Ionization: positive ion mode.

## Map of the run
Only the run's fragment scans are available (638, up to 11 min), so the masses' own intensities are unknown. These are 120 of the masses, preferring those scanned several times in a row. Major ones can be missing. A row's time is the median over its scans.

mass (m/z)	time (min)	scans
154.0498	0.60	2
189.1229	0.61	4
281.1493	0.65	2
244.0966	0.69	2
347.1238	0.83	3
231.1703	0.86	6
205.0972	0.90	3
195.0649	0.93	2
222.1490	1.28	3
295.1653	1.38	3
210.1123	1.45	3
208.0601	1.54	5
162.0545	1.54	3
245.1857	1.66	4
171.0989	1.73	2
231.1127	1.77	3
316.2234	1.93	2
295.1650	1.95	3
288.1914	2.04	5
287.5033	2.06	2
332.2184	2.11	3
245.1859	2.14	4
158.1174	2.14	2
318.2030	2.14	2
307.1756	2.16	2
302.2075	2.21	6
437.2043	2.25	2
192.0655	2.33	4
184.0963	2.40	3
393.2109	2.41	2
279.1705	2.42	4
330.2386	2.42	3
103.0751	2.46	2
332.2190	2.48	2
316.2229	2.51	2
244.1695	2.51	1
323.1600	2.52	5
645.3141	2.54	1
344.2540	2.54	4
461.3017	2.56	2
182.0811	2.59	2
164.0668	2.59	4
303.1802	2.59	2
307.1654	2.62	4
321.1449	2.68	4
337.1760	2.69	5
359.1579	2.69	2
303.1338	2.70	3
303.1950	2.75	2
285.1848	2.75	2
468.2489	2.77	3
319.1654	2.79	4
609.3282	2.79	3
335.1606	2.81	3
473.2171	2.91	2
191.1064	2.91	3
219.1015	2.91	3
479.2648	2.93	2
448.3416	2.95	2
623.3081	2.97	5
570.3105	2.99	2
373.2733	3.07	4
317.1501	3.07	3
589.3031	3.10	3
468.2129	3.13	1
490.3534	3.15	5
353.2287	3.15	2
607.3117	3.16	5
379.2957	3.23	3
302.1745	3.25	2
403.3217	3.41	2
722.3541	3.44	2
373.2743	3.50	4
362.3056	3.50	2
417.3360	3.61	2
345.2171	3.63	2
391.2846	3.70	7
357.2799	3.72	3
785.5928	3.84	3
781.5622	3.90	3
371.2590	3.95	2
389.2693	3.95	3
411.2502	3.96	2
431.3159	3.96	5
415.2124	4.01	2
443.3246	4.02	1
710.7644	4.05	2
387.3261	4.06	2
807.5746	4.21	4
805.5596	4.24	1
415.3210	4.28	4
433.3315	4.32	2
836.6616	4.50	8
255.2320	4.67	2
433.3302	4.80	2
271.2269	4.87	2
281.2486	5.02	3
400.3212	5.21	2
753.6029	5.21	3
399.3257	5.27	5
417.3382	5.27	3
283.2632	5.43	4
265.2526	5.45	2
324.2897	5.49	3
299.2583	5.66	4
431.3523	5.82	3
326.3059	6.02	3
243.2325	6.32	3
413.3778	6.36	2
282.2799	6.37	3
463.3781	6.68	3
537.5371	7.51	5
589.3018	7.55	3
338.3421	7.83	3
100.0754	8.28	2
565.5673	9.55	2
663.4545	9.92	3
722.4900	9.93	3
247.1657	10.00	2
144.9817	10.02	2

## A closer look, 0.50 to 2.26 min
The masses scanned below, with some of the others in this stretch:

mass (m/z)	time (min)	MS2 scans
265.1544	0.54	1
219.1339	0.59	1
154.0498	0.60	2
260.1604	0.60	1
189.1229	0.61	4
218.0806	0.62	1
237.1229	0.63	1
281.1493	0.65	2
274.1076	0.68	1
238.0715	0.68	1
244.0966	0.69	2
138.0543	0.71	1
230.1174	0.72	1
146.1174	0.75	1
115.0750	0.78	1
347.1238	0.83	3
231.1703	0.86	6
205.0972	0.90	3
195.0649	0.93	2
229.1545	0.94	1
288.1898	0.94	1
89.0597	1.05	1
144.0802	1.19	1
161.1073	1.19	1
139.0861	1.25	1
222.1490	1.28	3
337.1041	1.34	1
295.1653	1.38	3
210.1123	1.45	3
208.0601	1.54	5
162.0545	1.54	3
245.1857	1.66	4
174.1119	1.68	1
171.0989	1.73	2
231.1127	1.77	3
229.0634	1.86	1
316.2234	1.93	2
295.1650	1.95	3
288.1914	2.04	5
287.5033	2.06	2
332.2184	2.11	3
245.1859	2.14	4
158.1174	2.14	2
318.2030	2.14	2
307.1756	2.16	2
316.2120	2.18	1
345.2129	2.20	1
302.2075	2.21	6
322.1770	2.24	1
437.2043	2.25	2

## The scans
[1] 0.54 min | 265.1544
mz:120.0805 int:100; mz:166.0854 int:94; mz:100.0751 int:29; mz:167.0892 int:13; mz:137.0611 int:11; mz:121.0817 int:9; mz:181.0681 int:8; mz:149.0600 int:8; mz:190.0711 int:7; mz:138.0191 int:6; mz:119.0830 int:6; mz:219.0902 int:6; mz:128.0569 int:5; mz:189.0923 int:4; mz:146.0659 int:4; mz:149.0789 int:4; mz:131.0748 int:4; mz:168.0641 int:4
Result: [M+H]+ of C14H20N2O3; a weak lead is 2-(5-aminopentanoylamino)-3-phenylpropanoic acid, NCCCCC(=O)NC(Cc1ccccc1)C(=O)O or something close to it. Confidence 0.51.
Candidates for C14H20N2O3 [M+H]+, with the chance of each:
2-(5-aminopentanoylamino)-3-phenylpropanoic acid, NCCCCC(=O)NC(Cc1ccccc1)C(=O)O 0.24
2-(4-aminopentanoylamino)-3-phenylpropanoic acid, CC(N)CCC(=O)NC(Cc1ccccc1)C(=O)O 0.11
2-[(4-amino-2-methylbutanoyl)amino]-3-phenylpropanoic acid, CC(CCN)C(=O)NC(Cc1ccccc1)C(=O)O 0.04
not listed 0.61
Peaks:
166.0854 C9H12NO2+ (loss of C5H9NO)
149.0600 C9H9O2+
138.0191 C6H4NO3+
120.0805 C8H10N+
100.0751 C5H10NO+

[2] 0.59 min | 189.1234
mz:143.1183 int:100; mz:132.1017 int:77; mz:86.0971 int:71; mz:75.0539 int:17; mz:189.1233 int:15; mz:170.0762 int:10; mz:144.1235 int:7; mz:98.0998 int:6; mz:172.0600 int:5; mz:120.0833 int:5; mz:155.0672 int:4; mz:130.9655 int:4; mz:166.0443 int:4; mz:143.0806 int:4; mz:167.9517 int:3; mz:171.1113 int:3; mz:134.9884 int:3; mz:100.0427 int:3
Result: C8H17N2O3+; most likely C8H16N2O3 as [M+H]+. No structure assigned. Confidence 0.98.
Candidates for C8H16N2O3 [M+H]+, with the chance of each:
Gly-Ile, CCC(C)C(NC(=O)CN)C(=O)O 0.17
not listed 0.83
Peaks:
189.1233 C8H17N2O3+ (precursor)
143.1183 C7H15N2O+ (loss of CH2O2)
143.0806 C6H11N2O2+ (loss of C2H6O)
132.1017 C6H14NO2+ (loss of C2H3NO)
86.0971 C5H12N+

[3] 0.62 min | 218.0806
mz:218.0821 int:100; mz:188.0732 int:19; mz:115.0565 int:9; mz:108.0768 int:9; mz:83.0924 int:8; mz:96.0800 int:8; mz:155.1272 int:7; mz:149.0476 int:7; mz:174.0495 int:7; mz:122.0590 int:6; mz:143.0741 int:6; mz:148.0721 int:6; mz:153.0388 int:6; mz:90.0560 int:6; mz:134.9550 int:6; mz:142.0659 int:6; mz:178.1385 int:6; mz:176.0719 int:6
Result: Low-mass fragments fit 96.0800 C6H10N+. No formula scored well. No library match.

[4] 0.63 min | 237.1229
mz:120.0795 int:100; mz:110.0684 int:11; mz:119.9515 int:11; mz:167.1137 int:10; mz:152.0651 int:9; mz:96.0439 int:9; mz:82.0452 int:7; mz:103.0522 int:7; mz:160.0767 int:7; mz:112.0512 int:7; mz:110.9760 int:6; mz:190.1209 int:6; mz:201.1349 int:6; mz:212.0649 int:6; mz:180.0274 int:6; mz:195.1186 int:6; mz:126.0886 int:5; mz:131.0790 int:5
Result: C12H17N2O3+; most likely C12H16N2O3 as [M+H]+. No structure assigned. Confidence 0.82.
Peaks:
120.0795 C8H10N+
96.0439 C5H6NO+

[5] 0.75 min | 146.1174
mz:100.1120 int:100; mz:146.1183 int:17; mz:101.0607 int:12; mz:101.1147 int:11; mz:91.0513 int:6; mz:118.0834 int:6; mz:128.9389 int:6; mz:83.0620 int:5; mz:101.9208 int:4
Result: Composition C7H16NO2+; not identified further. This scan alone may not settle the call. Confidence 0.96.
Peaks:
146.1183 C7H16NO2+ (precursor)
100.1120 C6H14N+ (loss of CH2O2)

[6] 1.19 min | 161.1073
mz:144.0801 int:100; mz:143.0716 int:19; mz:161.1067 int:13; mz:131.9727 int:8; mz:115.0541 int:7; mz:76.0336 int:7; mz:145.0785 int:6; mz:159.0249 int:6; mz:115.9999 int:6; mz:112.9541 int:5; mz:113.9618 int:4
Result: C10H13N2+; most likely C10H12N2 as [M+H]+. No structure assigned. Confidence 0.93. Class: Indoles and derivatives.
Candidates for C10H12N2 [M+H]+, with the chance of each:
Tryptamine, NCCc1c[nH]c2ccccc12 0.20
not listed 0.80
Peaks:
161.1067 C10H13N2+ (precursor)
144.0801 C10H10N+ (loss of NH3)
143.0716 C10H9N+•
115.0541 C9H7+ (loss of CH6N2)

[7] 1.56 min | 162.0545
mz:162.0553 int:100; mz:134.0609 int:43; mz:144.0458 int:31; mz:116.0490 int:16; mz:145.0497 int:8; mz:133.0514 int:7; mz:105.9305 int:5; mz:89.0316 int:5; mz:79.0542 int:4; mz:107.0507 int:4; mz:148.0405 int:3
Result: Composition C9H8NO2+; not identified further. This scan alone may not settle the call.

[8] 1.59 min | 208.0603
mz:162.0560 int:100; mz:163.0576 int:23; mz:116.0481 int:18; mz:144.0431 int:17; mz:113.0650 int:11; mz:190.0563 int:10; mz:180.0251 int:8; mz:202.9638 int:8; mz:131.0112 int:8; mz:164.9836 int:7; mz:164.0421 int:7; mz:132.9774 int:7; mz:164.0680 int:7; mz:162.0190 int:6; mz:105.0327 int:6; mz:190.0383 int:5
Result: Tentative composition C10H10NO4+.

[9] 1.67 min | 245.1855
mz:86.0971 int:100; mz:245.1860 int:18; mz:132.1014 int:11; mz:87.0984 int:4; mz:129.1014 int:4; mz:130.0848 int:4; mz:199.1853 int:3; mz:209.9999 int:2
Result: C12H25N2O3+; most likely C12H24N2O3 as [M+H]+. No structure assigned. Confidence 0.96.
Candidates for C12H24N2O3 [M+H]+, with the chance of each:
Isoleucylisoleucine, CCC(C)C(N)C(=O)NC(C(=O)O)C(C)CC 0.06
Leucylleucine, CC(C)CC(N)C(=O)NC(CC(C)C)C(=O)O 0.05
H-Leu-Ile-OH, CCC(C)C(NC(=O)C(N)CC(C)C)C(=O)O 0.05
H-Ile-Leu-OH, CCC(C)C(N)C(=O)NC(CC(C)C)C(=O)O 0.04
not listed 0.80
Peaks:
245.1860 C12H25N2O3+ (precursor)
132.1014 C6H14NO2+
86.0971 C5H12N+

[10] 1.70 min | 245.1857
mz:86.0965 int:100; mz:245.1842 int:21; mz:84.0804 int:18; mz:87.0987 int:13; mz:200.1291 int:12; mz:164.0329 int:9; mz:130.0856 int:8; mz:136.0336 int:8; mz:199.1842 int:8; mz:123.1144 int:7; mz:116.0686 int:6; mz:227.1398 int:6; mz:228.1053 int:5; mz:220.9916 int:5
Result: C12H25N2O3+; most likely C12H24N2O3 as [M+H]+. No structure assigned. This scan alone may not settle the call. Confidence 0.86.
Candidates for C12H24N2O3 [M+H]+, with the chance of each:
Leucylleucine, CC(C)CC(N)C(=O)NC(CC(C)C)C(=O)O 0.27
H-Leu-Ile-OH, CCC(C)C(NC(=O)C(N)CC(C)C)C(=O)O 0.12
H-Ile-Leu-OH, CCC(C)C(N)C(=O)NC(CC(C)C)C(=O)O 0.06
2-(2-aminohexanoylamino)-4-methylpentanoic acid, CCCCC(N)C(=O)NC(CC(C)C)C(=O)O 0.03
not listed 0.52
Peaks:
245.1842 C12H25N2O3+ (precursor)
130.0856 C6H12NO2+
86.0965 C5H12N+
84.0804 C5H10N+

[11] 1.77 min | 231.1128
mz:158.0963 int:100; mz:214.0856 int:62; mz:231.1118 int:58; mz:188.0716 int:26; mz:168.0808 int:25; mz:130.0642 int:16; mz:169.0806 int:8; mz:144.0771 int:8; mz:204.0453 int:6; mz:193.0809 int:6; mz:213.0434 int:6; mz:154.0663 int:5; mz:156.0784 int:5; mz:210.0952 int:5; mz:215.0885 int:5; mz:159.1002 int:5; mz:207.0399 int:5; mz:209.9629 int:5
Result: Likely Tetrahydroharman-3-carboxylic acid, CC1NC(C(=O)O)Cc2c1[nH]c1ccccc21 (C13H14N2O2, [M+H]+). This scan alone may not settle the call. Confidence 0.80.
Candidates for C13H14N2O2 [M+H]+, with the chance of each:
Tetrahydroharman-3-carboxylic acid, CC1NC(C(=O)O)Cc2c1[nH]c1ccccc21 0.80
not listed 0.20
Peaks:
231.1118 C13H15N2O2+ (precursor)
214.0856 C13H12NO2+ (loss of NH3)
168.0808 C12H10N+ (loss of CH5NO2)
158.0963 C11H12N+ (loss of C2H3NO2)
130.0642 C9H8N+ indolylmethyl (quinolinium)

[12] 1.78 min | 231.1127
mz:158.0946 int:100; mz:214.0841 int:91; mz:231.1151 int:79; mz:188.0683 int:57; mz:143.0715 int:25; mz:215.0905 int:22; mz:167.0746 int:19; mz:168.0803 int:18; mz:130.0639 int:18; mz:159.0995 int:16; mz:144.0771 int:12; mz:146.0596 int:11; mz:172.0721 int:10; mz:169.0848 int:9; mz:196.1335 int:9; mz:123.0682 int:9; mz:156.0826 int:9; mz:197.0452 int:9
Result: No formula scored well. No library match.

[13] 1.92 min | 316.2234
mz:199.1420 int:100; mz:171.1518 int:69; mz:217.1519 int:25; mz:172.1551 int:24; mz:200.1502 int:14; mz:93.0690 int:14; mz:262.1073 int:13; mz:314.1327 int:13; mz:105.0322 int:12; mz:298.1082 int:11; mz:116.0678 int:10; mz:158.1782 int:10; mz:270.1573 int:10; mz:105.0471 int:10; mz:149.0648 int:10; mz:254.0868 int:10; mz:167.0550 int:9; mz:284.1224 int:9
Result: Tentative composition C15H30N3O4+. Some main peaks are unassigned, so the spectrum may be mixed.

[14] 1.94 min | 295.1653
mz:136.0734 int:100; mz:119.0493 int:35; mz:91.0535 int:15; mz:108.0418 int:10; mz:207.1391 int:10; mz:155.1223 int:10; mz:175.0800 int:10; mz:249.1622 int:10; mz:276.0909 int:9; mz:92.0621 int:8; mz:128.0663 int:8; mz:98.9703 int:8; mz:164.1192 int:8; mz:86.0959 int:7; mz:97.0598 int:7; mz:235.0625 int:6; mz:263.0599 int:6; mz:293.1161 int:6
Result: C15H23N2O4+; most likely C15H22N2O4 as [M+H]+. No structure assigned. Confidence 0.98.
Candidates for C15H22N2O4 [M+H]+, with the chance of each:
H-Tyr-Leu-OH, CC(C)CC(NC(=O)C(N)Cc1ccc(O)cc1)C(=O)O 0.13
not listed 0.87
Peaks:
119.0493 C8H7O+
91.0535 C7H7+
86.0959 C5H12N+

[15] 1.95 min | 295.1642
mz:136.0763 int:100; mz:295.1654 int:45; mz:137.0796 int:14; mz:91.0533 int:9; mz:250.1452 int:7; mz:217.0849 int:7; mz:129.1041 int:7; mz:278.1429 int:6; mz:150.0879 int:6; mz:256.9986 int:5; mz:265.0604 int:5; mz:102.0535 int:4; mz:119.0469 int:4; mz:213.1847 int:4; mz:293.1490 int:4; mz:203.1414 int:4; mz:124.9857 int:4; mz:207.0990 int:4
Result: Formula C15H22N2O4, ion [M+H]+. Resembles H-Tyr-Leu-OH (CC(C)CC(NC(=O)C(N)Cc1ccc(O)cc1)C(=O)O) but not peak for peak; possibly an isomer. The spectrum does not separate it from H-Tyr-Ile-OH (CCC(C)C(NC(=O)C(N)Cc1ccc(O)cc1)C(=O)O).
Peaks:
295.1654 C15H23N2O4+ (precursor)
136.0763 C8H10NO+
91.0533 C7H7+

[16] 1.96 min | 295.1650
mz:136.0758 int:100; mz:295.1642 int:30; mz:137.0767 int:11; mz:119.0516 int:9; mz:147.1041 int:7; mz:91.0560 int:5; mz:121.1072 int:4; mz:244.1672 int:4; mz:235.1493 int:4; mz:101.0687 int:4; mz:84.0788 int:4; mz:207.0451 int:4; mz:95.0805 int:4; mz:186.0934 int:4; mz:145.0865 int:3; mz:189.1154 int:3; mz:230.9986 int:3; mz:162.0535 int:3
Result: [M+H]+ of C15H22N2O4; a weak lead is H-Tyr-Leu-OH, CC(C)CC(NC(=O)C(N)Cc1ccc(O)cc1)C(=O)O or something close to it. Confidence 0.55. Class: Carboxylic acids and derivatives. This scan alone may not settle the call.
Peaks:
295.1642 C15H23N2O4+ (precursor)
136.0758 C8H10NO+

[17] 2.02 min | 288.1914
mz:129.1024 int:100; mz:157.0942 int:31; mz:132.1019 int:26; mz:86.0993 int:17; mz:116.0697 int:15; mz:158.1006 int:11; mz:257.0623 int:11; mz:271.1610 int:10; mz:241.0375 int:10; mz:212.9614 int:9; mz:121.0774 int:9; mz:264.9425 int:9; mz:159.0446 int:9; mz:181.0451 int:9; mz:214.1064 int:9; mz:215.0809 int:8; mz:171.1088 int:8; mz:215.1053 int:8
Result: C13H26N3O4+; most likely C13H25N3O4 as [M+H]+. No structure assigned. Confidence 0.79. Class: Carboxylic acids and derivatives.
Candidates for C13H25N3O4 [M+H]+, with the chance of each:
Gly-Val-Ile, CCC(C)C(NC(=O)C(NC(=O)CN)C(C)C)C(=O)O 0.10
Gly-Val-Leu, CC(C)CC(NC(=O)C(NC(=O)CN)C(C)C)C(=O)O 0.08
not listed 0.82
Peaks:
214.1064 C10H16NO4+ (loss of C3H10N2)
132.1019 C6H14NO2+
129.1024 C6H13N2O+
116.0697 C5H10NO2+

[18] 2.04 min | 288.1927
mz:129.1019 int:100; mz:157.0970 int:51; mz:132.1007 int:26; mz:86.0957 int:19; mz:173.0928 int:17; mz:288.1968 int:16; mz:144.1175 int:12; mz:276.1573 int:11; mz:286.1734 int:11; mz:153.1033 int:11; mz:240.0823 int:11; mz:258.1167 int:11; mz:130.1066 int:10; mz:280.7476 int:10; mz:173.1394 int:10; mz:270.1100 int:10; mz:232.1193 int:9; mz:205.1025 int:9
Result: Tentative composition C13H26N3O4+. Confidence 0.55. Class: Carboxylic acids and derivatives.
Candidates for C13H25N3O4 [M+H]+, with the chance of each:
Gly-Val-Leu, CC(C)CC(NC(=O)C(NC(=O)CN)C(C)C)C(=O)O 0.16
Gly-Val-Ile, CCC(C)C(NC(=O)C(NC(=O)CN)C(C)C)C(=O)O 0.07
not listed 0.77
Peaks:
157.0970 C7H13N2O2+
132.1007 C6H14NO2+
129.1019 C6H13N2O+
86.0957 C5H12N+

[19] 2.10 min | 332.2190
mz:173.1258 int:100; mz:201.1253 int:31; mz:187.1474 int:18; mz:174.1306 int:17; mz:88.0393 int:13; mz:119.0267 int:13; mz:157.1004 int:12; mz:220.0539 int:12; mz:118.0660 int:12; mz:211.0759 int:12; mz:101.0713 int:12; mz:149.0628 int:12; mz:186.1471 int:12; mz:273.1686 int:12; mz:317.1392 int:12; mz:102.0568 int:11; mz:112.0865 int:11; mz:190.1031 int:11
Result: Tentative composition C15H30N3O5+. This scan alone may not settle the call. Some main peaks are unassigned, so the spectrum may be mixed.

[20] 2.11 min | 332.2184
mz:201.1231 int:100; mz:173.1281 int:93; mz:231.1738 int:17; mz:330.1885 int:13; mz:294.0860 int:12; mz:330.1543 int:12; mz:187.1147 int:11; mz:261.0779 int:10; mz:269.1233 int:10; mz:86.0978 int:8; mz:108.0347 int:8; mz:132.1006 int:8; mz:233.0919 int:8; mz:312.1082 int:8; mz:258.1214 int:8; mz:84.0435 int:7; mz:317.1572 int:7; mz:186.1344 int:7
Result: Tentative composition C15H30N3O5+. Confidence 0.79.
Candidates for C15H29N3O5 [M+H]+, with the chance of each:
Ser-Ile-Ile, CCC(C)C(NC(=O)C(NC(=O)C(N)CO)C(C)CC)C(=O)O 0.14
Ser-Leu-Leu, CC(C)CC(NC(=O)C(CC(C)C)NC(=O)C(N)CO)C(=O)O 0.12
Thr-Val-Leu, CC(C)CC(NC(=O)C(NC(=O)C(N)C(C)O)C(C)C)C(=O)O 0.11
Ser-Ile-Leu, CCC(C)C(NC(=O)C(N)CO)C(=O)NC(CC(C)C)C(=O)O 0.09
Ser-Leu-Ile, CCC(C)C(NC(=O)C(CC(C)C)NC(=O)C(N)CO)C(=O)O 0.08
not listed 0.46
Peaks:
231.1738 C14H21N3+•
201.1231 C9H17N2O3+
173.1281 C8H17N2O2+
132.1006 C6H14NO2+
84.0435 C4H6NO+

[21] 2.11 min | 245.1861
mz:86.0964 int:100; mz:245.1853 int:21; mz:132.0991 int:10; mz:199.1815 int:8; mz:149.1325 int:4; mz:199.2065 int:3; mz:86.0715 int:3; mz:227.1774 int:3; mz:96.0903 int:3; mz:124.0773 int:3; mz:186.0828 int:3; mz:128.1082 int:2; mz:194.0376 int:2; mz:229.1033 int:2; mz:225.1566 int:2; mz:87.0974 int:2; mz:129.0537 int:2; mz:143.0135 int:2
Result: C12H25N2O3+; most likely C12H24N2O3 as [M+H]+. No structure assigned. This scan alone may not settle the call. Confidence 0.86.
Candidates for C12H24N2O3 [M+H]+, with the chance of each:
Leucylleucine, CC(C)CC(N)C(=O)NC(CC(C)C)C(=O)O 0.12
H-Leu-Ile-OH, CCC(C)C(NC(=O)C(N)CC(C)C)C(=O)O 0.11
not listed 0.77
Peaks:
245.1853 C12H25N2O3+ (precursor)
86.0964 C5H12N+

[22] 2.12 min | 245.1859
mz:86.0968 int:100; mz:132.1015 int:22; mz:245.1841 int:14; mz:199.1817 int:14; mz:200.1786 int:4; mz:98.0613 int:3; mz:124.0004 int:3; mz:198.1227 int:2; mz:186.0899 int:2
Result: C12H25N2O3+; most likely C12H24N2O3 as [M+H]+. No structure assigned. This scan alone may not settle the call. Confidence 0.86.
Candidates for C12H24N2O3 [M+H]+, with the chance of each:
Leucylleucine, CC(C)CC(N)C(=O)NC(CC(C)C)C(=O)O 0.12
H-Leu-Ile-OH, CCC(C)C(NC(=O)C(N)CC(C)C)C(=O)O 0.11
not listed 0.77
Peaks:
245.1841 C12H25N2O3+ (precursor)
132.1015 C6H14NO2+
86.0968 C5H12N+

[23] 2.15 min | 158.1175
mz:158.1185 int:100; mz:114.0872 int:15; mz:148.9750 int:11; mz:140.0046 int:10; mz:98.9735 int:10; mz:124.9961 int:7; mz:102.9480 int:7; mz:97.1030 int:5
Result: Tentative composition C8H16NO2+.

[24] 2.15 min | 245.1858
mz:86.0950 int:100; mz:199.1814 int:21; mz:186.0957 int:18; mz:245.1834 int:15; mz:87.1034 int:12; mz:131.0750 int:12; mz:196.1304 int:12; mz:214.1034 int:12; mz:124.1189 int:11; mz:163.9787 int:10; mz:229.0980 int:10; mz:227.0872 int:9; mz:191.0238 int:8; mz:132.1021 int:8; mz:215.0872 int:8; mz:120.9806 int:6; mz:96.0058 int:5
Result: Tentative composition C12H25N2O3+. This scan alone may not settle the call.

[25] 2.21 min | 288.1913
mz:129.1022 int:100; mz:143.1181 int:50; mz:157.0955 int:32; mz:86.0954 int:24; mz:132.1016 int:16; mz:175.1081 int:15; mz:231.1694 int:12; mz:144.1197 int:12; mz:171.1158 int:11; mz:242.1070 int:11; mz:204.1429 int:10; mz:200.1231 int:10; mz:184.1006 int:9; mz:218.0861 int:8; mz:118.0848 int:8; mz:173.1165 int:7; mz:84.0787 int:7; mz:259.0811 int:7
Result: C13H26N3O4+; most likely C13H25N3O4 as [M+H]+. No structure assigned. Confidence 0.73. Class: Carboxylic acids and derivatives.
Candidates for C13H25N3O4 [M+H]+, with the chance of each:
Gly-Ile-Val, CCC(C)C(NC(=O)CN)C(=O)NC(C(=O)O)C(C)C 0.15
Gly-Val-Ile, CCC(C)C(NC(=O)C(NC(=O)CN)C(C)C)C(=O)O 0.13
Gly-Val-Leu, CC(C)CC(NC(=O)C(NC(=O)CN)C(C)C)C(=O)O 0.08
Gly-Leu-Val, CC(C)CC(NC(=O)CN)C(=O)NC(C(=O)O)C(C)C 0.06
not listed 0.58
Peaks:
231.1694 C11H23N2O3+ (loss of C2H3NO)
175.1081 C7H15N2O3+
173.1165 C9H17O3+
143.1181 C7H15N2O+
132.1016 C6H14NO2+
129.1022 C6H13N2O+
118.0848 C5H12NO2+
86.0954 C5H12N+

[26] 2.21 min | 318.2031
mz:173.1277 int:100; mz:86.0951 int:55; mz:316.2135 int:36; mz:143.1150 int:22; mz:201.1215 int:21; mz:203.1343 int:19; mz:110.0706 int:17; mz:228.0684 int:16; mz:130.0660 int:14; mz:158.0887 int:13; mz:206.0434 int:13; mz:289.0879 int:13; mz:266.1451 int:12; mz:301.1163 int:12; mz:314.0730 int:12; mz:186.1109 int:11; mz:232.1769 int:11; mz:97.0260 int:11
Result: Composition C14H28N3O5+; not identified further. This scan alone may not settle the call.

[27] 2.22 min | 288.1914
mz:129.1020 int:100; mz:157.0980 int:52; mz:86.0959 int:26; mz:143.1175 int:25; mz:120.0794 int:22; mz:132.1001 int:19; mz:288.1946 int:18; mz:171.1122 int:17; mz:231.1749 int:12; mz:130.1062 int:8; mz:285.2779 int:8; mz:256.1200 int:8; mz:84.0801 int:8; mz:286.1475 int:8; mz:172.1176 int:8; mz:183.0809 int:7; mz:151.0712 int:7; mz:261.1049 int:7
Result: C13H26N3O4+; most likely C13H25N3O4 as [M+H]+. No structure assigned. This scan alone may not settle the call. Confidence 0.86.
Candidates for C13H25N3O4 [M+H]+, with the chance of each:
Gly-Val-Ile, CCC(C)C(NC(=O)C(NC(=O)CN)C(C)C)C(=O)O 0.13
Val-Gly-Ile, CCC(C)C(NC(=O)CNC(=O)C(N)C(C)C)C(=O)O 0.10
Gly-Val-Leu, CC(C)CC(NC(=O)C(NC(=O)CN)C(C)C)C(=O)O 0.06
Gly-Ile-Val, CCC(C)C(NC(=O)CN)C(=O)NC(C(=O)O)C(C)C 0.04
not listed 0.67
Peaks:
171.1122 C8H15N2O2+
151.0712 C4H11N2O4+
143.1175 C7H15N2O+
129.1020 C6H13N2O+
120.0794 C8H10N+
86.0959 C5H12N+
84.0801 C5H10N+

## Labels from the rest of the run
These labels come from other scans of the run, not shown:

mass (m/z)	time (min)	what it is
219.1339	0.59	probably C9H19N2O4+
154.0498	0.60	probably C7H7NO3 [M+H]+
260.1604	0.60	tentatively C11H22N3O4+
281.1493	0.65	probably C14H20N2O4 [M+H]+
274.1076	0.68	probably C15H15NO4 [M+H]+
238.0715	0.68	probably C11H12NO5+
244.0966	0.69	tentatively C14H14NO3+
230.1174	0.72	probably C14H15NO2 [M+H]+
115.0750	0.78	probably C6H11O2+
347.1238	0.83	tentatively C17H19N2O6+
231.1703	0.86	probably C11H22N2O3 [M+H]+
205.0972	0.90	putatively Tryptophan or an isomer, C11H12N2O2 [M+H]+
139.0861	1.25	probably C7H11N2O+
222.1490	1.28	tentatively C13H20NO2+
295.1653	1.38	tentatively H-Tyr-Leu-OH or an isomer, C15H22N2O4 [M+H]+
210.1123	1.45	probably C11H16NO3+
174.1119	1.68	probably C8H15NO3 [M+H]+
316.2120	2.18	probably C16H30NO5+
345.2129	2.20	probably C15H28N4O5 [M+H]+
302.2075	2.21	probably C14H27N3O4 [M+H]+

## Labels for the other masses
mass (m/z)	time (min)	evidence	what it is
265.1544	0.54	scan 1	tentatively 2-(5-aminopentanoylamino)-3-phenylpropanoic acid or an isomer, C14H20N2O3 [M+H]+
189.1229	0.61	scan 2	probably C8H16N2O3 [M+H]+
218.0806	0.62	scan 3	unknown
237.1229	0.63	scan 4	probably C12H16N2O3 [M+H]+
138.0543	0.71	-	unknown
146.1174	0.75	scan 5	probably C7H16NO2+
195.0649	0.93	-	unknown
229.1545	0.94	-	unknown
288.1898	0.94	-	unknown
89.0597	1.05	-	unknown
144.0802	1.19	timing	probably [M+H-NH3]+ of the molecule that gives 161.1073 (C10H12N2)
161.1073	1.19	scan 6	probably C10H12N2 [M+H]+
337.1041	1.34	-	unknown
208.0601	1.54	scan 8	tentatively C10H10NO4+
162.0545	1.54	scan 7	probably C9H8NO2+
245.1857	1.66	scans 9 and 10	probably C12H24N2O3 [M+H]+
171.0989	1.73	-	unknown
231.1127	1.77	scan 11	likely Tetrahydroharman-3-carboxylic acid, C13H14N2O2 [M+H]+
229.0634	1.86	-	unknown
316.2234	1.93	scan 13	tentatively C15H30N3O4+ (the spectrum may be mixed)
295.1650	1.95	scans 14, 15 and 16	tentatively H-Tyr-Leu-OH or an isomer, C15H22N2O4 [M+H]+
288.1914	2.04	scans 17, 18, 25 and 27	probably C13H25N3O4 [M+H]+
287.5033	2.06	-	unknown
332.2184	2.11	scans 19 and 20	tentatively C15H30N3O5+ (the spectrum may be mixed)
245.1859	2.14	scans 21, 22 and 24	probably C12H24N2O3 [M+H]+
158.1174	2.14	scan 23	tentatively C8H16NO2+
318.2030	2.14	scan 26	probably C14H28N3O5+
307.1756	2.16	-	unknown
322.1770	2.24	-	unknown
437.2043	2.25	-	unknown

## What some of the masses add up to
- At 1.19 min, 2 masses probably come from one molecule, C10H12N2: 161.1073 [M+H]+ and 144.0802 [M+H-NH3]+.